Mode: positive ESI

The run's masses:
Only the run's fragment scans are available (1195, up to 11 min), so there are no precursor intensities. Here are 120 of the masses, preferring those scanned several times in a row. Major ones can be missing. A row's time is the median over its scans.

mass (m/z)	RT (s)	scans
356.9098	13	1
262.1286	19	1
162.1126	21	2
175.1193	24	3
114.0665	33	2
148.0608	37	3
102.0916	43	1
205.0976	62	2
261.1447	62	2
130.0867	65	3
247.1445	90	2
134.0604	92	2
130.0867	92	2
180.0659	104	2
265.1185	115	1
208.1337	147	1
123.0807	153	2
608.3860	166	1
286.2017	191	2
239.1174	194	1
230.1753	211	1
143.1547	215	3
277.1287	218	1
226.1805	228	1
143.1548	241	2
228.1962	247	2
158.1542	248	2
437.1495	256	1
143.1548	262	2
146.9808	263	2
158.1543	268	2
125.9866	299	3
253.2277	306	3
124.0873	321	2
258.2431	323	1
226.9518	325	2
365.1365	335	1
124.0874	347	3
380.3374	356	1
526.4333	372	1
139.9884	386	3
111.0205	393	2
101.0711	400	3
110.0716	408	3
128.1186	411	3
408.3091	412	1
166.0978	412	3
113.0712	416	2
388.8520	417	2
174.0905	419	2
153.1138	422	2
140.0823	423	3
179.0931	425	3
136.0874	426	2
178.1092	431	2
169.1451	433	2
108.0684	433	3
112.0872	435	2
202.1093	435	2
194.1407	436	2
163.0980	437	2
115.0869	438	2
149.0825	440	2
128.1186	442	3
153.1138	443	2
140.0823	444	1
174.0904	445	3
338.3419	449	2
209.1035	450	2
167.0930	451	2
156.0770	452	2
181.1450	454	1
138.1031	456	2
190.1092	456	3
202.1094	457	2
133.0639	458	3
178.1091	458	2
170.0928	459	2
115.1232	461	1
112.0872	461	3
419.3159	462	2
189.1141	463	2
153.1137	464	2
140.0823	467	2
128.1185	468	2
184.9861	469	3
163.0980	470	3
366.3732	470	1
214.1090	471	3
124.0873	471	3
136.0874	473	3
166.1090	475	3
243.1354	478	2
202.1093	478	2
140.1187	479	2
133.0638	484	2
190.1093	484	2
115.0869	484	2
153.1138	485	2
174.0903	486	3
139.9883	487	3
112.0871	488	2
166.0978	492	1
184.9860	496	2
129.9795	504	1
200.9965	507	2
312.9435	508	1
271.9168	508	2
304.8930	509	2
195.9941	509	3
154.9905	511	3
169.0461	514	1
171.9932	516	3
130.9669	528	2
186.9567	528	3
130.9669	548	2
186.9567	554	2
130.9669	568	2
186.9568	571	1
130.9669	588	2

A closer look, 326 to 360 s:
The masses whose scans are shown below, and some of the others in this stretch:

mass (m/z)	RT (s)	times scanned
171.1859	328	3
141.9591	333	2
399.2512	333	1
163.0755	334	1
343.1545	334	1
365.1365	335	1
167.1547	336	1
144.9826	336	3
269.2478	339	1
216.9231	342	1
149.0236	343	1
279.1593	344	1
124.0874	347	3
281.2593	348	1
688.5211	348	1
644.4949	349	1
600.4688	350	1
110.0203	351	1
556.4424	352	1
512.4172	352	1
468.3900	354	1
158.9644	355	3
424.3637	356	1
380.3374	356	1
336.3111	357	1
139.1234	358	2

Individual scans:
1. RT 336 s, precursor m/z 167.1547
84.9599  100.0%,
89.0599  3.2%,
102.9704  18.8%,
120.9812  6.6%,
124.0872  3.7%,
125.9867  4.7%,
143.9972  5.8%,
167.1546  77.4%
Best ion formula, uncertain: C10H19N2+. The call may need more than this one scan. Some main peaks are unassigned, so the spectrum may be mixed.

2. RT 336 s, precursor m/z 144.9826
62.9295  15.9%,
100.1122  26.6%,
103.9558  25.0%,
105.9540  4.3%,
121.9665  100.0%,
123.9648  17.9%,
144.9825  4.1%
Likely inorganic or metal-containing ion. Confidence 0.80.

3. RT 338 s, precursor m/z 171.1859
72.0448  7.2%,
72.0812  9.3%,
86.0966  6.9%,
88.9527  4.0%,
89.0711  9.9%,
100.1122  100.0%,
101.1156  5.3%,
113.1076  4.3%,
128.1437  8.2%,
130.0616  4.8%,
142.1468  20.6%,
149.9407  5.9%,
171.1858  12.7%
Likely formula C10H22N2 ([M+H]+, ion C10H23N2+). Confidence 0.87.
Ranked candidates for C10H22N2 [M+H]+: N,N,N',N'-tetraethylethene-1,2-diamine, CCN(C=CN(CC)CC)CC: 0.17; something else: 0.83
Peak assignments: 72.0812 C4H10N+ (C6H13N lost); 86.0966 C5H12N+ (C5H11N lost); 100.1122 C6H14N+ (C4H9N lost); 113.1076 C6H13N2+ (C4H10 lost); 128.1437 C8H18N+ (C2H5N lost); 171.1858 C10H23N2+ (precursor)

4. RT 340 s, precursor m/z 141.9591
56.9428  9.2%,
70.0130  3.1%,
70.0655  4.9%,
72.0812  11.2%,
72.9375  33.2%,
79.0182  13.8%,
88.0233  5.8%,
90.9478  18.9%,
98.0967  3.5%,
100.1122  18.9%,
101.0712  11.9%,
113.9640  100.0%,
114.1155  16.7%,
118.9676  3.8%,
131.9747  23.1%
Likely inorganic or metal-containing ion. Confidence 0.80.

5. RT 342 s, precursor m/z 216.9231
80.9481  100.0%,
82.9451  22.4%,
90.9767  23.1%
Probably not a sample metabolite as such: salt cluster ion, C2O2ClF3Na3+. Confidence 0.97.

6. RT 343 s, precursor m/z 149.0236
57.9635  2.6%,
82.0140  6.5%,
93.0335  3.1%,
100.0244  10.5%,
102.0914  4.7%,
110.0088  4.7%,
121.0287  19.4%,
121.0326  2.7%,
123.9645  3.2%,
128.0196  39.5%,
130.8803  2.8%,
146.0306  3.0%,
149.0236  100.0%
The ion is C8H5O3+. Possibly formed in the source.

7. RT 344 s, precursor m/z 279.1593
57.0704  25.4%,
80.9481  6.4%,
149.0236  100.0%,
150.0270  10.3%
Ranked ion formulas (unconfirmed): C16H23O4+ 0.70. If right, neutral C16H22O4, [M+H]+. Under C16H23O4+: fragments: 149.0236 C8H5O3+, 57.0704 C4H9+. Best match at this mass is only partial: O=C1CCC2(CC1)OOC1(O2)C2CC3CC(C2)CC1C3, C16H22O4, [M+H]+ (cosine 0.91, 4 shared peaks).

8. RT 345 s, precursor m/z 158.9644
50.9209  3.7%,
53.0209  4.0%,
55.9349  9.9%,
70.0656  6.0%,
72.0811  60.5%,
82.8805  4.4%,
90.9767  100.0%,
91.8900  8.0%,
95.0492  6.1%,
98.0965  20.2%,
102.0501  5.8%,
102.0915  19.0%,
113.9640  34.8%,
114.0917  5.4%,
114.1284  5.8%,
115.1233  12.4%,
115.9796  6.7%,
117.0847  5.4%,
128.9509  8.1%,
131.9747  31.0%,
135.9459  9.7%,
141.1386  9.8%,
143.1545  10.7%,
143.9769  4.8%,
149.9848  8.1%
Likely salt cluster ion. A better scan would help confirm this. Confidence 0.78.

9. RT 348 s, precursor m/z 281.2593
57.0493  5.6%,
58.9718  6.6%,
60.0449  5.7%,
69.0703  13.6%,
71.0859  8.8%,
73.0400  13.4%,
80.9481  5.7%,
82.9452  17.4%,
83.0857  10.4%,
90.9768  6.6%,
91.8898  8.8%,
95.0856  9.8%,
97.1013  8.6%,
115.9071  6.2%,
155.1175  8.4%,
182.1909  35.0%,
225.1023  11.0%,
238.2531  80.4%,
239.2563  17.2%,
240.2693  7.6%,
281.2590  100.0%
Likely formula C17H32N2O ([M+H]+, ion C17H33N2O+). Confidence 0.78.
Peak assignments: 60.0449 C2H6NO+; 69.0703 C5H9+; 71.0859 C5H11+; 73.0400 C2H5N2O+; 83.0857 C6H11+; 95.0856 C7H11+; 97.1013 C7H13+; 155.1175 C8H15N2O+; 182.1909 C12H24N+ (C5H9NO lost); 238.2531 C16H32N+ (HNCO lost); 281.2590 C17H33N2O+ (precursor)

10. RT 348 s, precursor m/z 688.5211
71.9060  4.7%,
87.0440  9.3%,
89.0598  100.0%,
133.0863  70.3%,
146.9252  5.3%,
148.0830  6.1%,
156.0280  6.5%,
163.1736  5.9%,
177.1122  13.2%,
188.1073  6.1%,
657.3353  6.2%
Likely formula C34H70O12 ([M+NH4]+, ion C34H74NO12+). Confidence 0.85.
Ranked candidates for C34H70O12 [M+NH4]+: CCCCCCCCCCCCOCCOCCOCCOCCOCCOCCOCCOCCOCCOCCOCCO: 0.36; CCCCCCCCCCC(C)OCCOCCOCCOCCOCCOCCOCCOCCOCCOCCOCCO (in silico): 0.04; something else: 0.60
Peak assignments: 87.0440 C4H7O2+; 89.0598 C4H9O2+; 133.0863 C6H13O3+; 177.1122 C8H17O4+; 188.1073 C12H14NO+

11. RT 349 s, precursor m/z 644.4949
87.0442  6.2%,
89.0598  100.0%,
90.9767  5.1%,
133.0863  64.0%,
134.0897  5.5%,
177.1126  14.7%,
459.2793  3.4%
Likely formula C32H66O11 ([M+NH4]+, ion C32H70NO11+). Confidence 0.87.
Ranked candidates for C32H66O11 [M+NH4]+: CCCCCCCCCCCCOCCOCCOCCOCCOCCOCCOCCOCCOCCOCCO: 0.37; CC(C)CC(C)CC(CC(C)C)OCCOCCOCCOCCOCCOCCOCCOCCOCCOCCO: 0.06; CCCCCCCCCCC(C)OCCOCCOCCOCCOCCOCCOCCOCCOCCOCCO (in silico): 0.04; something else: 0.53
Peak assignments: 87.0442 C4H7O2+; 89.0598 C4H9O2+; 133.0863 C6H13O3+; 177.1126 C8H17O4+

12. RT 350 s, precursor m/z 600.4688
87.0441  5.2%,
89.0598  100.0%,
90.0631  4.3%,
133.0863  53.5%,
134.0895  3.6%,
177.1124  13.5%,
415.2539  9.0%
Likely Polidocanol, CCCCCCCCCCCCOCCOCCOCCOCCOCCOCCOCCOCCOCCO or a close isomer (C30H62O10, [M+NH4]+). Confidence 0.85. Likely class: Organooxygen compounds.
Peak assignments: 87.0441 C4H7O2+; 89.0598 C4H9O2+; 133.0863 C6H13O3+; 177.1124 C8H17O4+; 415.2539 C18H39O10+

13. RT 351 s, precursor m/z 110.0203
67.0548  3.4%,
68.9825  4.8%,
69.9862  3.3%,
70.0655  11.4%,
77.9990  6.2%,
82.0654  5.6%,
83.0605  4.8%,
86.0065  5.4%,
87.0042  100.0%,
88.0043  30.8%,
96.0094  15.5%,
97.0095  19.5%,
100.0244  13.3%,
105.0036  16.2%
Likely inorganic or metal-containing ion. Confidence 0.91.

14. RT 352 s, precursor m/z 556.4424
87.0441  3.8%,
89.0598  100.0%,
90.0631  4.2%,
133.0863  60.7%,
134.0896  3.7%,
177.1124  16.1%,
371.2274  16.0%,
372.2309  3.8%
Likely Octaethylene glycol monododecyl ether, CCCCCCCCCCCCOCCOCCOCCOCCOCCOCCOCCOCCO or a close isomer (C28H58O9, [M+NH4]+). Confidence 0.73.
Peak assignments: 89.0598 C4H9O2+; 133.0863 C6H13O3+; 177.1124 C8H17O4+; 371.2274 C16H35O9+

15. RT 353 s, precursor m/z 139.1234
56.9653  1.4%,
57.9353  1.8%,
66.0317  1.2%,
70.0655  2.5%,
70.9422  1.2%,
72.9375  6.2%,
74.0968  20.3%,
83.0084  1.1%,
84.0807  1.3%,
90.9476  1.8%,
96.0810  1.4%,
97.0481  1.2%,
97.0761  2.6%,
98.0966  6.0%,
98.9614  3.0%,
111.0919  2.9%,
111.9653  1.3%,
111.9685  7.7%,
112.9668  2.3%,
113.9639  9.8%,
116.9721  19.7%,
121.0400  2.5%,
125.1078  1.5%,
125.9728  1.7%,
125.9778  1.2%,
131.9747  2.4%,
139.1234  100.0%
Best ion formula, uncertain: C8H15N2+. The call may need more than this one scan.

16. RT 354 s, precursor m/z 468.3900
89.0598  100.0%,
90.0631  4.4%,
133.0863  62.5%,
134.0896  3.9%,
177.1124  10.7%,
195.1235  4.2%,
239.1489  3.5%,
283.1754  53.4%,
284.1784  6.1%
Likely formula C24H50O7 ([M+NH4]+, ion C24H54NO7+). Confidence 0.89.
Ranked candidates for C24H50O7 [M+NH4]+: Hexaethylene glycol monododecyl ether, CCCCCCCCCCCCOCCOCCOCCOCCOCCOCCO: 0.15; CCCCCCCCCCC(C)OCCOCCOCCOCCOCCOCCO (in silico): 0.05; CCCCCCCC(CCCC)OCCOCCOCCOCCOCCOCCO: 0.04; something else: 0.76
Peak assignments: 195.1235 C8H19O5+; 283.1754 C12H27O7+

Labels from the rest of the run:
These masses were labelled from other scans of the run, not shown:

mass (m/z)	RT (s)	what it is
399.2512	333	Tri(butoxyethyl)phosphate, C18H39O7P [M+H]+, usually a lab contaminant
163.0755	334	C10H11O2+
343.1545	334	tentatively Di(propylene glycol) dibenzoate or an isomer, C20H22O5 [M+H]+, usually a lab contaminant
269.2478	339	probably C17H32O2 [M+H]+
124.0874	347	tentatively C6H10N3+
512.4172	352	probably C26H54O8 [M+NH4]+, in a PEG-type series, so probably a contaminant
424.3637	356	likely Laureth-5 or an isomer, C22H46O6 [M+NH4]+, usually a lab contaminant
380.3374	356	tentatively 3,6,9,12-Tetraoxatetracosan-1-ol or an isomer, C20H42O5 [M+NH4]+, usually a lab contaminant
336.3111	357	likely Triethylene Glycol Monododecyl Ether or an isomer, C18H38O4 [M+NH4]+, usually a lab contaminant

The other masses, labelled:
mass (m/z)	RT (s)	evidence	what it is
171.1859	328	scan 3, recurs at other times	probably C10H22N2 [M+H]+ (perhaps background, or a peak's tail)
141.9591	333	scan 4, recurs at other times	probably an inorganic or metal-containing ion (perhaps background, or a peak's tail)
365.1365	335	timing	probably [M+Na]+ of the molecule that gives 343.1545 (tentatively Di(propylene glycol) dibenzoate or an isomer), usually a lab contaminant
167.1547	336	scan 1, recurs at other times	tentatively C10H19N2+ (the spectrum may be mixed) (perhaps background, or a peak's tail)
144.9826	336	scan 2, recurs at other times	probably an inorganic or metal-containing ion (perhaps background, or a peak's tail)
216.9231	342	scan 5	probably a salt cluster ion
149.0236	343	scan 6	probably C8H5O3+
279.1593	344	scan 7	unknown
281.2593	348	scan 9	probably C17H32N2O [M+H]+
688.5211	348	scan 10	probably C34H70O12 [M+NH4]+, in a PEG-type series, so probably a contaminant
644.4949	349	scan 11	probably C32H66O11 [M+NH4]+, in a PEG-type series, so probably a contaminant
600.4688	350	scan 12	likely Polidocanol or an isomer, C30H62O10 [M+NH4]+, usually a lab contaminant
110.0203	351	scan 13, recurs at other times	probably an inorganic or metal-containing ion (perhaps background, or a peak's tail)
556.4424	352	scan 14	likely Octaethylene glycol monododecyl ether or an isomer, C28H58O9 [M+NH4]+, usually a lab contaminant
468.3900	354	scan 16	probably C24H50O7 [M+NH4]+, in a PEG-type series, so probably a contaminant
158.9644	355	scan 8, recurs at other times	probably a salt cluster ion (perhaps background, or a peak's tail)
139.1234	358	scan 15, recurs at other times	tentatively C8H15N2+ (perhaps background, or a peak's tail)

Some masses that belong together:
- At 334 s, 2 masses probably come from one molecule, tentatively Di(propylene glycol) dibenzoate or an isomer (C20H22O5), usually a lab contaminant: 343.1545 [M+H]+ and 365.1365 [M+Na]+.